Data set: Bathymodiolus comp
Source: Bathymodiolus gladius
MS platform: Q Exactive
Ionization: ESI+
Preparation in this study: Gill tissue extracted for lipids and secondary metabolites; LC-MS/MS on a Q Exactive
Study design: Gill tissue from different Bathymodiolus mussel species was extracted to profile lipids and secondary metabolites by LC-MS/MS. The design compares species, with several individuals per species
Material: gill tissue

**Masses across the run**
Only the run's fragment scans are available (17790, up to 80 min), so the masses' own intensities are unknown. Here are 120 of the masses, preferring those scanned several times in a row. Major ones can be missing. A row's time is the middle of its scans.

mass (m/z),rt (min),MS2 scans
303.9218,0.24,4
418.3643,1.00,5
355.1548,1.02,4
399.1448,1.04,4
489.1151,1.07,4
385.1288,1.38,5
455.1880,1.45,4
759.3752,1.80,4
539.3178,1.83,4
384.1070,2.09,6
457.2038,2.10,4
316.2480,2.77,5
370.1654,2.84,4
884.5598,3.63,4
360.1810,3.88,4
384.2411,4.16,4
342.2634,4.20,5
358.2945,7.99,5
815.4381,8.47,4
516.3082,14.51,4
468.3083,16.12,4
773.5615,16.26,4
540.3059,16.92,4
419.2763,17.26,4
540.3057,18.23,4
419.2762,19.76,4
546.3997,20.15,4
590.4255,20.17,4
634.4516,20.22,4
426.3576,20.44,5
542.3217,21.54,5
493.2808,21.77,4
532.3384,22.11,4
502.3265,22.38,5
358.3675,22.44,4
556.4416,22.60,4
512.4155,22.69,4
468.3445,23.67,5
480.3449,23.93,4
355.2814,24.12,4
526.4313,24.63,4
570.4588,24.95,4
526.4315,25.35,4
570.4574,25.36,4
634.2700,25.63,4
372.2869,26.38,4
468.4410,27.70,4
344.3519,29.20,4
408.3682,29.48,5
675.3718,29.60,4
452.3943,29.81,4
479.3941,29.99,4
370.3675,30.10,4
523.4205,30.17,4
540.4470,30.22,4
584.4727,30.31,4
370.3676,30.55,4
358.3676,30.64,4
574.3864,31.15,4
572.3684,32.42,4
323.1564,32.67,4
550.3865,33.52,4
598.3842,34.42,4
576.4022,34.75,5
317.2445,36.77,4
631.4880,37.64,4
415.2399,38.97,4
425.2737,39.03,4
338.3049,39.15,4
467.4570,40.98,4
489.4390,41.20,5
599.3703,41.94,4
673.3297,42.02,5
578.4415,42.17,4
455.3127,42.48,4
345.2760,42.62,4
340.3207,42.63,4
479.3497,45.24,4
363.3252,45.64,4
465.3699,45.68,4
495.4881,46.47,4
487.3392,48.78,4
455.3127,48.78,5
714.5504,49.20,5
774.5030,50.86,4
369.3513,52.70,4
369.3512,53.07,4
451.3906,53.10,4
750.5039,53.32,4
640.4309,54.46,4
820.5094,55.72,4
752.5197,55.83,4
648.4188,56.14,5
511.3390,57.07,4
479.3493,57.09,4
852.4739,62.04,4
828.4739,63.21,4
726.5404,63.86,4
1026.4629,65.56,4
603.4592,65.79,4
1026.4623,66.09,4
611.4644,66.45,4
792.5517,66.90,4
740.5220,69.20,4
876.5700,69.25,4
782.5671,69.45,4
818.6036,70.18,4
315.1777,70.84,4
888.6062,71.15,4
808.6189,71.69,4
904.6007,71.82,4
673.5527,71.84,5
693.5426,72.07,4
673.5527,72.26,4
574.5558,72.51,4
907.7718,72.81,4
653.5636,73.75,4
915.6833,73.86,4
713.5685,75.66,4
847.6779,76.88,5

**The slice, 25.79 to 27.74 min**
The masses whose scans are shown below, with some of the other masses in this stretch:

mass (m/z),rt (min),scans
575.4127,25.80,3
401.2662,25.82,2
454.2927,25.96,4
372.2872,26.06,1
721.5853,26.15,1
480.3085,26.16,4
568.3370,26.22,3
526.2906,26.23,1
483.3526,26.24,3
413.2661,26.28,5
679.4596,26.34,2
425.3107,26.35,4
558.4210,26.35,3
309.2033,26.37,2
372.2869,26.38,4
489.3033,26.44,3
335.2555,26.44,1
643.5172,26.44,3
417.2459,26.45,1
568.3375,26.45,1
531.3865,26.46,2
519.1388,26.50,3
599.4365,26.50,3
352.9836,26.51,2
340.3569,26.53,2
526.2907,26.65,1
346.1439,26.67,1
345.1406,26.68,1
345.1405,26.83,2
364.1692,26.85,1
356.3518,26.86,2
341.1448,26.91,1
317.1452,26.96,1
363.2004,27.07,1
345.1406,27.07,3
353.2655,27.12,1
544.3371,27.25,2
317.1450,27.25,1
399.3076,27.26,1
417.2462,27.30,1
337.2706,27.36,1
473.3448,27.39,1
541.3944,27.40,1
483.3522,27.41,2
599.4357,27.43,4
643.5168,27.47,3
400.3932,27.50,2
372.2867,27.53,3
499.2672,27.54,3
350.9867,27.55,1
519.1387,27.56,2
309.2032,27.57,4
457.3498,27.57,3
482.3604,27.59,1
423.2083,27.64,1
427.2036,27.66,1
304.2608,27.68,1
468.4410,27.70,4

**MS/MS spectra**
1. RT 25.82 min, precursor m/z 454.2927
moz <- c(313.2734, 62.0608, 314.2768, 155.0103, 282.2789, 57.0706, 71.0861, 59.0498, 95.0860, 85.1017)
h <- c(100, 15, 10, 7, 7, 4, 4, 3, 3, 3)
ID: Fragments are those of a lysophosphatidylethanolamine. Mass fits LPE 16:0, C21H44NO7P, as [M+H]+. Branching and the place of the chain on the backbone are not determined.
Annotated peaks:
- 282.2789 C18H36NO+
- 155.0103 C3H8O5P+
- 71.0861 C5H11+
- 62.0608 C2H8NO+
- 57.0706 C4H9+

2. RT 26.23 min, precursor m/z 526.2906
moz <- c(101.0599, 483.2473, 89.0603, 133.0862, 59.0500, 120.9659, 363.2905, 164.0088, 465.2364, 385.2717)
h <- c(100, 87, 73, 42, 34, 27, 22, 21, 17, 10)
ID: The ion is C25H46NNaO7P+. Estimated probability 0.96. Class: Glycerophospholipids.
Annotated peaks:
- 385.2717 C23H38NaO3+
- 363.2905 C23H39O3+
- 164.0088 C2H8NNaO4P+
- 101.0599 C5H9O2+
- 59.0500 C3H7O+

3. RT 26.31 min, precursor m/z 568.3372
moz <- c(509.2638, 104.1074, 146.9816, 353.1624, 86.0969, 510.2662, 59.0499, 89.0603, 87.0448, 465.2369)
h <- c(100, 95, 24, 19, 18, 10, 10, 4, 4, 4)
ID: C28H52NNaO7P+; most likely C28H52NO7P as [M+Na]+. No structure assigned. Estimated probability 0.92. Class: Glycerophospholipids.
Annotated peaks:
- 509.2638 C25H43NaO7P+
- 146.9816 C2H5NaO4P+
- 104.1074 C5H14NO+
- 86.0969 C5H12N+
- 59.0499 C3H7O+

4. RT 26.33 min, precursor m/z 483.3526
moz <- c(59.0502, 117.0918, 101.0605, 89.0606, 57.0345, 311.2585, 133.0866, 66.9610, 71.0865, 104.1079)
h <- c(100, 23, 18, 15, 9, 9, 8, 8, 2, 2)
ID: Likely PPG (8), CC(O)COC(C)COC(C)COC(C)COC(C)COC(C)COC(C)COC(C)CO or a close isomer (C24H50O9, [M+H]+). Estimated probability 0.76. Class: Organooxygen compounds. A better scan would help confirm this.
Ranked candidates for C24H50O9 [M+H]+:
- PPG (8), CC(O)COC(C)COC(C)COC(C)COC(C)COC(C)COC(C)COC(C)CO (0.38)
- CC(O)COC(C)COC(C)COC(C)COCC(C)OCC(C)OCC(C)OCC(C)O (0.12)
- other (0.50)
Annotated peaks:
- 133.0866 C6H13O3+
- 117.0918 C6H13O2+
- 101.0605 C5H9O2+
- 89.0606 C4H9O2+
- 59.0502 C3H7O+
- 57.0345 C3H5O+

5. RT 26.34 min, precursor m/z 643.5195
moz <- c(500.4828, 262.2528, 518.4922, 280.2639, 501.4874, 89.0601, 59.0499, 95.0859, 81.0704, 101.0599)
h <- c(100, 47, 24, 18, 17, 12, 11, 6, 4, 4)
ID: [M+H]+ of C36H71N2O5P; a weak lead is CCCCCCCCCC=CCCC=CC(O)C(COP(=O)(O)CCN)NC(=O)CCCCCCCCCCCCCCC or something close to it. Estimated probability 0.52. Class: Sphingolipids.
Ranked candidates for C36H71N2O5P [M+H]+:
- CCCCCCCCCC=CCCC=CC(O)C(COP(=O)(O)CCN)NC(=O)CCCCCCCCCCCCCCC (0.37)
- other (0.63)
Annotated peaks:
- 500.4828 C34H62NO+
- 280.2639 C18H34NO+
- 262.2528 C18H32N+
- 101.0599 C5H9O2+
- 95.0859 C7H11+
- 81.0704 C6H9+
- 59.0499 C3H7O+

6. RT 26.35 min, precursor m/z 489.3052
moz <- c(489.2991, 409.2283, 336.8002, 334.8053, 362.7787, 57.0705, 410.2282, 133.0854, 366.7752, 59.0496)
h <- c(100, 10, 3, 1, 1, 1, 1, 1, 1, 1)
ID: Low-mass fragments fit 59.0496 C3H7O+, 57.0705 C4H9+.

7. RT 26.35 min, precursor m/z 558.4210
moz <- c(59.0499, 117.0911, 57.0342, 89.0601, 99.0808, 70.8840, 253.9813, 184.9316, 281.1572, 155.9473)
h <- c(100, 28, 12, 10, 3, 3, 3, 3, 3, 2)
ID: [M+NH4]+ of C27H56O10; best candidate, uncertain: PPG (9), CC(O)COC(C)COC(C)COC(C)COC(C)COC(C)COC(C)COC(C)COC(C)CO. Estimated probability 0.57. Class: Organooxygen compounds.
Ranked candidates for C27H56O10 [M+NH4]+:
- PPG (9), CC(O)COC(C)COC(C)COC(C)COC(C)COC(C)COC(C)COC(C)COC(C)CO (0.57)
- other (0.43)
Annotated peaks:
- 117.0911 C6H13O2+
- 89.0601 C4H9O2+
- 59.0499 C3H7O+
- 57.0342 C3H5O+

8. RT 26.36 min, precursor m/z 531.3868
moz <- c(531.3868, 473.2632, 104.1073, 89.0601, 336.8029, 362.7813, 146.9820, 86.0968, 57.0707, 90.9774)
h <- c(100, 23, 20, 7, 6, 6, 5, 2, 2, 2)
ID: Low-mass fragments fit 104.1073 C5H14NO+, 89.0601 C4H9O2+, 86.0968 C5H12N+.

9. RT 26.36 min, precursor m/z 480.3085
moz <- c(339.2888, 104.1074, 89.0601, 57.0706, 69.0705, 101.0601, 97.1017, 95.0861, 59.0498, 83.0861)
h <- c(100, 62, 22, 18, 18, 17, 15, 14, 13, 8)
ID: The ion is C23H47NO7P+. Estimated probability 1.00. Class: Glycerophospholipids.
Annotated peaks:
- 104.1074 C5H14NO+
- 101.0601 C5H9O2+
- 97.1017 C7H13+
- 95.0861 C7H11+
- 89.0601 C4H9O2+
- 83.0861 C6H11+
- 69.0705 C5H9+
- 59.0498 C3H7O+
- 57.0706 C4H9+

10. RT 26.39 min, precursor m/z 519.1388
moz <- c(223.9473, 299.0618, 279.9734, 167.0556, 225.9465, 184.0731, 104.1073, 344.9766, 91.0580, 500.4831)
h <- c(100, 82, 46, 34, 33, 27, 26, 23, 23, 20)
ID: Likely siloxane background ion. A better scan would help confirm this. Estimated probability 0.93.

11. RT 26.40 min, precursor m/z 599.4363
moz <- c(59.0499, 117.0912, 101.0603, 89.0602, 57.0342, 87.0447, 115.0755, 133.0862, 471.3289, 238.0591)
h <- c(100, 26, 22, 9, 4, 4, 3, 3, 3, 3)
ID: [M+H]+ of C30H62O11; a weak lead is CC(O)COC(C)COC(C)COC(C)COC(C)COCC(C)OCC(C)OCC(C)OCC(C)OCC(C)O or something close to it. Estimated probability 0.52. Class: Organooxygen compounds.
Annotated peaks:
- 117.0912 C6H13O2+
- 101.0603 C5H9O2+
- 89.0602 C4H9O2+
- 59.0499 C3H7O+
- 57.0342 C3H5O+

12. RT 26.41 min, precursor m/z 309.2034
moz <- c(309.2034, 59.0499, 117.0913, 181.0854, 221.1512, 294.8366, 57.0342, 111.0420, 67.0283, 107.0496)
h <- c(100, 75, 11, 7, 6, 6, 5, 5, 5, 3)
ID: [M+Na]+ of C16H30O4; best candidate, uncertain: 2,2,4-Trimethyl-1,3-pentadienol diisobutyrate, CC(C)C(=O)OCC(C)(C)C(OC(=O)C(C)C)C(C)C. Estimated probability 0.52.
Ranked candidates for C16H30O4 [M+Na]+:
- 2,2,4-Trimethyl-1,3-pentadienol diisobutyrate, CC(C)C(=O)OCC(C)(C)C(OC(=O)C(C)C)C(C)C (0.52)
- other (0.48)
Annotated peaks:
- 309.2034 C16H30NaO4+ precursor
- 221.1512 C12H22NaO2+
- 117.0913 C6H13O2+
- 111.0420 C4H8NaO2+
- 59.0499 C3H7O+
- 57.0342 C3H5O+

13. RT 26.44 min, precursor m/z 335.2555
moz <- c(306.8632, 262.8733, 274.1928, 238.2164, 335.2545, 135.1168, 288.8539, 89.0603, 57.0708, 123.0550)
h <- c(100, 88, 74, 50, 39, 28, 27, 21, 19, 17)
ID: Low-mass fragments fit 135.1168 C10H15+, 89.0603 C4H9O2+.

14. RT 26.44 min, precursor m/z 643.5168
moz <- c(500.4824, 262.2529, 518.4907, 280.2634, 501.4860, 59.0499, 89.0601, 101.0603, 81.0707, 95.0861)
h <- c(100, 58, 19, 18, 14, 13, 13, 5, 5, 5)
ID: [M+H]+ of C36H71N2O5P; a weak lead is CCCCCCCCCC=CCCC=CC(O)C(COP(=O)(O)CCN)NC(=O)CCCCCCCCCCCCCCC or something close to it. Estimated probability 0.52. Class: Sphingolipids.
Ranked candidates for C36H71N2O5P [M+H]+:
- CCCCCCCCCC=CCCC=CC(O)C(COP(=O)(O)CCN)NC(=O)CCCCCCCCCCCCCCC (0.37)
- other (0.63)
Annotated peaks:
- 500.4824 C34H62NO+
- 280.2634 C18H34NO+
- 262.2529 C18H32N+
- 101.0603 C5H9O2+
- 95.0861 C7H11+
- 81.0707 C6H9+
- 59.0499 C3H7O+

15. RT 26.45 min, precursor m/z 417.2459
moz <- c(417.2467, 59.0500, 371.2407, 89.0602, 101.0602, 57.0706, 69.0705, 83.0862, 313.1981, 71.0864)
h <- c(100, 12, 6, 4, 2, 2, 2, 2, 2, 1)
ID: Losses from the precursor: CH2O2 to 371.2407. Low-mass fragments fit 101.0602 C5H9O2+, 89.0602 C4H9O2+, 83.0862 C6H11+, 69.0705 C5H9+.

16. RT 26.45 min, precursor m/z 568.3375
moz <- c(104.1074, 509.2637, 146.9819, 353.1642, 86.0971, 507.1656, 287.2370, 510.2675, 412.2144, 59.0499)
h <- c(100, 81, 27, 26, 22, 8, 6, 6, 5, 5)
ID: C28H52NNaO7P+; most likely C28H52NO7P as [M+Na]+. No structure assigned. Estimated probability 0.91. Class: Glycerophospholipids.
Annotated peaks:
- 509.2637 C25H43NaO7P+
- 287.2370 C20H31O+
- 146.9819 C2H5NaO4P+
- 104.1074 C5H14NO+
- 86.0971 C5H12N+
- 59.0499 C3H7O+

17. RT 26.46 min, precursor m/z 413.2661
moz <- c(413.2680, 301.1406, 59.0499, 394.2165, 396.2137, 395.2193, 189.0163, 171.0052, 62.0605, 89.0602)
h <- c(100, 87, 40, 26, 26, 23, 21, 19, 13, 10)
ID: The ion is C24H38NaO4+.

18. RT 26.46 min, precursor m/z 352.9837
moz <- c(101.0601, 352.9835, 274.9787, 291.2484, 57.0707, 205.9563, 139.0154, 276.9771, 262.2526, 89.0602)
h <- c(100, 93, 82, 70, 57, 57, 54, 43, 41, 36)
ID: Low-mass fragments fit 101.0601 C5H9O2+, 89.0602 C4H9O2+.

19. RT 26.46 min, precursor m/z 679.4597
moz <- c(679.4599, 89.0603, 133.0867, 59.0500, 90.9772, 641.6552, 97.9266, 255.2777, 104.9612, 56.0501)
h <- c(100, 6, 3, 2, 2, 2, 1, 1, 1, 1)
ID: [M+Na]+ of C33H68O12, probably PPG (11), CC(O)COC(C)COC(C)COC(C)COC(C)COC(C)COC(C)COC(C)COC(C)COC(C)COC(C)CO. Another ion of the same compound would help confirm this. Estimated probability 0.72.
Annotated peaks:
- 679.4599 C33H68NaO12+ precursor
- 133.0867 C6H13O3+
- 89.0603 C4H9O2+ (*COC(C)CO)
- 59.0500 C3H7O+

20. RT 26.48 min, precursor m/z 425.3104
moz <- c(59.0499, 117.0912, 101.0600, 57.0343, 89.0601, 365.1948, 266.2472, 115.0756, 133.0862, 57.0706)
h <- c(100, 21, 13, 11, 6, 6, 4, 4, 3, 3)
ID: [M+H]+ of C21H44O8, probably PPG (7), CC(O)COC(C)COC(C)COC(C)COC(C)COC(C)COC(C)CO. Estimated probability 0.72. Class: Organooxygen compounds.
Ranked candidates for C21H44O8 [M+H]+:
- PPG (7), CC(O)COC(C)COC(C)COC(C)COC(C)COC(C)COC(C)CO (0.72)
- other (0.28)
Annotated peaks:
- 117.0912 C6H13O2+
- 101.0600 C5H9O2+
- 89.0601 C4H9O2+ (*COC(C)CO)
- 59.0499 C3H7O+
- 57.0343 C3H5O+

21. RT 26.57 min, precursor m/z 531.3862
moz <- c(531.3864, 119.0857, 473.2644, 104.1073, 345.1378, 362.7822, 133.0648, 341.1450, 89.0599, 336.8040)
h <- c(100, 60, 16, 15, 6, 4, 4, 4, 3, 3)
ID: Low-mass fragments fit 119.0857 C9H11+, 104.1073 C5H14NO+, 89.0599 C4H9O2+.

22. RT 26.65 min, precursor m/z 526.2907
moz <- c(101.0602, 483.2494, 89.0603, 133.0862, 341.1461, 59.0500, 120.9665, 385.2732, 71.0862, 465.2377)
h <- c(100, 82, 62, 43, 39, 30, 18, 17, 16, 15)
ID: Lipid LPE 20:3 (C25H46NO7P, [M+Na]+); chains and positions are not fixed. Estimated probability 0.92.
Annotated peaks:
- 483.2494 C23H41NaO7P+
- 465.2377 C23H39NaO6P+
- 101.0602 C5H9O2+
- 71.0862 C5H11+
- 59.0500 C3H7O+

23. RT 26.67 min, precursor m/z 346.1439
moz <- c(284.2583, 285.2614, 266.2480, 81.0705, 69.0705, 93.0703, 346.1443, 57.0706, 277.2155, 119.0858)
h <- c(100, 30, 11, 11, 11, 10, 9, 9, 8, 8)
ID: Low-mass fragments fit 119.0858 C9H11+, 93.0703 C7H9+, 81.0705 C6H9+, 69.0705 C5H9+.

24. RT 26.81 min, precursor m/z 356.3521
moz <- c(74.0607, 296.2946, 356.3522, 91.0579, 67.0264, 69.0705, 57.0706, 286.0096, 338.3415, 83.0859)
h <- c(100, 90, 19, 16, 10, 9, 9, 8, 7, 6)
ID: C22H46NO2+; most likely C22H45NO2 as [M+H]+. No structure assigned. Estimated probability 0.75.
Annotated peaks:
- 356.3522 C22H46NO2+ precursor
- 338.3415 C22H44NO+
- 296.2946 C19H38NO+
- 83.0859 C6H11+
- 74.0607 C3H8NO+
- 69.0705 C5H9+
- 57.0706 C4H9+

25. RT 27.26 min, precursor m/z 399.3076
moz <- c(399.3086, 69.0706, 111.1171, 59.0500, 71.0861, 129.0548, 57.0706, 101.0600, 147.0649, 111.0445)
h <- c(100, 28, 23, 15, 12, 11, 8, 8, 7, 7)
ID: Low-mass fragments fit 129.0548 C6H9O3+, 111.1171 C8H15+, 111.0445 C6H7O2+, 101.0600 C5H9O2+, 71.0861 C5H11+, 69.0706 C5H9+, 57.0706 C4H9+.

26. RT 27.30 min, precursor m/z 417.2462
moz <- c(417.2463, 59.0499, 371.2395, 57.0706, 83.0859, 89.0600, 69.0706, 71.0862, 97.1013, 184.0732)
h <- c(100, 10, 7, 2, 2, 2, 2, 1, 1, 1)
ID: Low-mass fragments fit 97.1013 C7H13+, 89.0600 C4H9O2+, 83.0859 C6H11+, 71.0862 C5H11+, 69.0706 C5H9+.

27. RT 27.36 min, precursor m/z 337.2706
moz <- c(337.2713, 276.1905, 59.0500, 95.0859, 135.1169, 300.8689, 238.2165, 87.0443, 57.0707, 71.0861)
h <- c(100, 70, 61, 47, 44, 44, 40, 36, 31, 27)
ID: Tentative composition C19H38NaO3+. Another ion of the same compound would help confirm this. Estimated probability 0.61.
Annotated peaks:
- 337.2713 C19H38NaO3+ precursor
- 135.1169 C10H15+
- 95.0859 C7H11+
- 87.0443 C4H7O2+
- 71.0861 C5H11+
- 59.0500 C3H7O+
- 57.0707 C4H9+

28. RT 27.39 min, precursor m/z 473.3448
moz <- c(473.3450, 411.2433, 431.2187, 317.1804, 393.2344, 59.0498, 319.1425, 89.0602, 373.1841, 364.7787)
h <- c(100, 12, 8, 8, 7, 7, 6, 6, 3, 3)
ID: Low-mass fragments fit 89.0602 C4H9O2+, 59.0498 C3H7O+.

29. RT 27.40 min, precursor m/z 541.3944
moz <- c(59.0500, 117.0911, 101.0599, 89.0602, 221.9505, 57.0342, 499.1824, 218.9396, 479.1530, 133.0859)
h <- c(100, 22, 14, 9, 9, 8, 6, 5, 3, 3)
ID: Likely PPG (9), CC(O)COC(C)COC(C)COC(C)COC(C)COC(C)COC(C)COC(C)COC(C)CO or a close isomer (C27H56O10, [M+H]+). Estimated probability 0.77. Class: Organooxygen compounds.
Ranked candidates for C27H56O10 [M+H]+:
- PPG (9), CC(O)COC(C)COC(C)COC(C)COC(C)COC(C)COC(C)COC(C)COC(C)CO (0.50)
- other (0.50)
Annotated peaks:
- 117.0911 C6H13O2+
- 101.0599 C5H9O2+
- 89.0602 C4H9O2+
- 59.0500 C3H7O+
- 57.0342 C3H5O+

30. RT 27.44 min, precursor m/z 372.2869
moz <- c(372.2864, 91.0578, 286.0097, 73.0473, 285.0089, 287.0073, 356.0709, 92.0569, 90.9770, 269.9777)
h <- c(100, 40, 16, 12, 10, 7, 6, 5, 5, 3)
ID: The ion is C22H39NNaO2+. Another ion of the same compound would help confirm this.

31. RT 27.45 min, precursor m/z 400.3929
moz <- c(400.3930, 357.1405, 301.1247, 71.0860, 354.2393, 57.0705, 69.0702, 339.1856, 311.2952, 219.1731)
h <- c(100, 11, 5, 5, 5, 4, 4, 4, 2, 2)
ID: Low-mass fragments fit 71.0860 C5H11+, 69.0702 C5H9+, 57.0705 C4H9+.

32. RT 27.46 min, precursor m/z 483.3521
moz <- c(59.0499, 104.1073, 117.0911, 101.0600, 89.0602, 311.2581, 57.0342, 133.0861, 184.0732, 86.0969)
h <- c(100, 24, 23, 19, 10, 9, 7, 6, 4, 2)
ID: [M+H]+ of C24H50O9; a weak lead is CC(O)COC(C)COC(C)COC(C)COCC(C)OCC(C)OCC(C)OCC(C)O or something close to it. Estimated probability 0.50. Class: Organooxygen compounds.
Annotated peaks:
- 133.0861 C6H13O3+
- 117.0911 C6H13O2+
- 101.0600 C5H9O2+
- 89.0602 C4H9O2+
- 59.0499 C3H7O+
- 57.0342 C3H5O+

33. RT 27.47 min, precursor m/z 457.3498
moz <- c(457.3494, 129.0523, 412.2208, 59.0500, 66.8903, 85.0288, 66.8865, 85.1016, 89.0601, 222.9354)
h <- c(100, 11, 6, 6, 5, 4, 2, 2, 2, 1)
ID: Tentative composition C24H50NaO6+. Estimated probability 0.51.
Annotated peaks:
- 457.3494 C24H50NaO6+ precursor
- 129.0523 C4H10NaO3+
- 85.1016 C6H13+
- 85.0288 C4H5O2+
- 59.0500 C3H7O+

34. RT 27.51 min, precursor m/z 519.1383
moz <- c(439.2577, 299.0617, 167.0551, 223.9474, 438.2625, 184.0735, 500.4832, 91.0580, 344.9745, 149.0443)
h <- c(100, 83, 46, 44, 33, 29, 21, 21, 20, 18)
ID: Likely siloxane background ion. A better scan would help confirm this. Estimated probability 0.93.

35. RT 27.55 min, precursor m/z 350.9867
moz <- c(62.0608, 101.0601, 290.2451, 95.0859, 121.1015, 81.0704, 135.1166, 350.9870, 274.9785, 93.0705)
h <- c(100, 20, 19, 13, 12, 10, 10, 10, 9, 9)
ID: Low-mass fragments fit 135.1166 C10H15+, 121.1015 C9H13+, 101.0601 C5H9O2+, 95.0859 C7H11+, 93.0705 C7H9+, 81.0704 C6H9+.

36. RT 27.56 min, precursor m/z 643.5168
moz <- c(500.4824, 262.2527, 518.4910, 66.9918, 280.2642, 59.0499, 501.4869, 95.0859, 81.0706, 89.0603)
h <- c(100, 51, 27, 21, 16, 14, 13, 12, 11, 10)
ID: [M+H]+ of C36H71N2O5P; a weak lead is CCCCCCCCCC=CCCC=CC(O)C(COP(=O)(O)CCN)NC(=O)CCCCCCCCCCCCCCC or something close to it. Estimated probability 0.52. Class: Sphingolipids.
Ranked candidates for C36H71N2O5P [M+H]+:
- CCCCCCCCCC=CCCC=CC(O)C(COP(=O)(O)CCN)NC(=O)CCCCCCCCCCCCCCC (0.37)
- other (0.63)
Annotated peaks:
- 500.4824 C34H62NO+
- 280.2642 C18H34NO+
- 262.2527 C18H32N+
- 95.0859 C7H11+
- 81.0706 C6H9+
- 59.0499 C3H7O+

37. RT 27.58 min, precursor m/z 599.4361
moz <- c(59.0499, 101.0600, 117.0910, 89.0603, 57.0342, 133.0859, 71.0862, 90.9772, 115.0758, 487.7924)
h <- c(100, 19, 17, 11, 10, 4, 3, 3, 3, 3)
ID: [M+H]+ of C30H62O11; a weak lead is CC(O)COC(C)COC(C)COC(C)COC(C)COCC(C)OCC(C)OCC(C)OCC(C)OCC(C)O or something close to it. Estimated probability 0.52. Class: Organooxygen compounds.
Annotated peaks:
- 117.0910 C6H13O2+
- 101.0600 C5H9O2+
- 89.0603 C4H9O2+
- 59.0499 C3H7O+
- 57.0342 C3H5O+

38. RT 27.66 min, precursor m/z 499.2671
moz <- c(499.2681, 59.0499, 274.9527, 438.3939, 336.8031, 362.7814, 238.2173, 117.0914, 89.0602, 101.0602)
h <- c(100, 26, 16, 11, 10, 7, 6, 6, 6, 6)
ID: Low-mass fragments fit 117.0914 C6H13O2+, 101.0602 C5H9O2+, 89.0602 C4H9O2+.

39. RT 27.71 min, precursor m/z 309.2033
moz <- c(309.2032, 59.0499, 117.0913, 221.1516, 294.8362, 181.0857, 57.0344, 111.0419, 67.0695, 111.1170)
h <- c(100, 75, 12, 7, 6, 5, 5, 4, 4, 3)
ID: [M+Na]+ of C16H30O4; best candidate, uncertain: 2,2,4-Trimethyl-1,3-pentadienol diisobutyrate, CC(C)C(=O)OCC(C)(C)C(OC(=O)C(C)C)C(C)C. Estimated probability 0.52.
Ranked candidates for C16H30O4 [M+Na]+:
- 2,2,4-Trimethyl-1,3-pentadienol diisobutyrate, CC(C)C(=O)OCC(C)(C)C(OC(=O)C(C)C)C(C)C (0.52)
- other (0.48)
Annotated peaks:
- 309.2032 C16H30NaO4+ precursor
- 221.1516 C12H22NaO2+
- 117.0913 C6H13O2+
- 111.1170 C8H15+
- 111.0419 C4H8NaO2+
- 59.0499 C3H7O+
- 57.0344 C3H5O+

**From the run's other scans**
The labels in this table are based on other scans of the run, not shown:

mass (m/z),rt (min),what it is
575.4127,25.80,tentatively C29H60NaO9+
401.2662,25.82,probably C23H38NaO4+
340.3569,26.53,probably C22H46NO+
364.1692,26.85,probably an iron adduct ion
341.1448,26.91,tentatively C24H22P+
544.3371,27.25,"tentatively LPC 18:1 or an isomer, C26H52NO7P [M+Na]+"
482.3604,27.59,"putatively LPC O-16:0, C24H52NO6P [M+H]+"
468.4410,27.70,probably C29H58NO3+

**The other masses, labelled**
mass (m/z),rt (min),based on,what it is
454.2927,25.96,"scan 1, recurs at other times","LPE 16:0, C21H44NO7P [M+H]+ (perhaps background, or a peak's tail)"
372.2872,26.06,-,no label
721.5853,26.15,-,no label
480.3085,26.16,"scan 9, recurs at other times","C23H47NO7P+ (perhaps background, or a peak's tail)"
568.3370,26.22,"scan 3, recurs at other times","probably C28H52NO7P [M+Na]+ (perhaps background, or a peak's tail)"
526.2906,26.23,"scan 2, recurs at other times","C25H46NNaO7P+ (perhaps background, or a peak's tail)"
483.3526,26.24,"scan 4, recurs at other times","likely PPG (8) or an isomer, C24H50O9 [M+H]+, usually a lab contaminant (perhaps background, or a peak's tail)"
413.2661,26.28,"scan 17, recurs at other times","probably C24H38NaO4+ (perhaps background, or a peak's tail)"
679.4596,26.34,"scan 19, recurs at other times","likely PPG (11), C33H68O12 [M+Na]+, usually a lab contaminant (perhaps background, or a peak's tail)"
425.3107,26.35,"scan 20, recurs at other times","likely PPG (7), C21H44O8 [M+H]+, usually a lab contaminant (perhaps background, or a peak's tail)"
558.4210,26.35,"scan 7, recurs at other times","tentatively PPG (9), C27H56O10 [M+NH4]+, usually a lab contaminant (perhaps background, or a peak's tail)"
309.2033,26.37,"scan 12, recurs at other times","tentatively 2,2,4-Trimethyl-1,3-pentadienol diisobutyrate, C16H30O4 [M+Na]+, usually a lab contaminant (perhaps background, or a peak's tail)"
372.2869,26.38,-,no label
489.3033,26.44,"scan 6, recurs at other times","no label (perhaps background, or a peak's tail)"
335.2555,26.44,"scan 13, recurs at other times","no label (perhaps background, or a peak's tail)"
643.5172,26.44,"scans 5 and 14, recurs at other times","tentatively CCCCCCCCCC=CCCC=CC(O)C(COP(=O)(O)CCN)NC(=O)CCCCCCCCCCCCCCC or an isomer, C36H71N2O5P [M+H]+ (perhaps background, or a peak's tail)"
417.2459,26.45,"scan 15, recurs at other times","no label (perhaps background, or a peak's tail)"
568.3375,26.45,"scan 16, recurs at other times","probably C28H52NO7P [M+Na]+ (perhaps background, or a peak's tail)"
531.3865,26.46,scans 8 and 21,no label
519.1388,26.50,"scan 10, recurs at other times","probably a siloxane background ion (perhaps background, or a peak's tail)"
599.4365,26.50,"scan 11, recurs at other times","tentatively CC(O)COC(C)COC(C)COC(C)COC(C)COCC(C)OCC(C)OCC(C)OCC(C)OCC(C)O or an isomer, C30H62O11 [M+H]+, usually a lab contaminant (perhaps background, or a peak's tail)"
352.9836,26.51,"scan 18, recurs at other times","no label (perhaps background, or a peak's tail)"
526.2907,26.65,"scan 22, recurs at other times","LPE 20:3, C25H46NO7P [M+Na]+ (perhaps background, or a peak's tail)"
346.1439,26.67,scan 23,no label
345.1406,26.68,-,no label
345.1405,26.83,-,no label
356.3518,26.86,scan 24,probably C22H45NO2 [M+H]+
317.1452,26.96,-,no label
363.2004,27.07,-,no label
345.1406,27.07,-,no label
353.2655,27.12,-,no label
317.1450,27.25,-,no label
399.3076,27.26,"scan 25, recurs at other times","no label (perhaps background, or a peak's tail)"
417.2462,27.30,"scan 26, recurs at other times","no label (perhaps background, or a peak's tail)"
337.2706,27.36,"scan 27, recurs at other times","tentatively C19H38NaO3+ (perhaps background, or a peak's tail)"
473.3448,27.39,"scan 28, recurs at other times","no label (perhaps background, or a peak's tail)"
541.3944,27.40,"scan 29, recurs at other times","likely PPG (9) or an isomer, C27H56O10 [M+H]+, usually a lab contaminant (perhaps background, or a peak's tail)"
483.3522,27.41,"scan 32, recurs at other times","tentatively CC(O)COC(C)COC(C)COC(C)COCC(C)OCC(C)OCC(C)OCC(C)O or an isomer, C24H50O9 [M+H]+ (perhaps background, or a peak's tail)"
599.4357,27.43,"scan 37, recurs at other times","tentatively CC(O)COC(C)COC(C)COC(C)COC(C)COCC(C)OCC(C)OCC(C)OCC(C)OCC(C)O or an isomer, C30H62O11 [M+H]+, usually a lab contaminant (perhaps background, or a peak's tail)"
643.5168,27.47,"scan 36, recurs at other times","tentatively CCCCCCCCCC=CCCC=CC(O)C(COP(=O)(O)CCN)NC(=O)CCCCCCCCCCCCCCC or an isomer, C36H71N2O5P [M+H]+ (perhaps background, or a peak's tail)"
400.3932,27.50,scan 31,no label
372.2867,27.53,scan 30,probably C22H39NNaO2+
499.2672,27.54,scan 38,no label
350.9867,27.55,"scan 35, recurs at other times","no label (perhaps background, or a peak's tail)"
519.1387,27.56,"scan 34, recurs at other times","probably a siloxane background ion (perhaps background, or a peak's tail)"
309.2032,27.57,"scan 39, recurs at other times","tentatively 2,2,4-Trimethyl-1,3-pentadienol diisobutyrate, C16H30O4 [M+Na]+, usually a lab contaminant (perhaps background, or a peak's tail)"
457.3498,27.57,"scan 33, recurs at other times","tentatively C24H50NaO6+ (perhaps background, or a peak's tail)"
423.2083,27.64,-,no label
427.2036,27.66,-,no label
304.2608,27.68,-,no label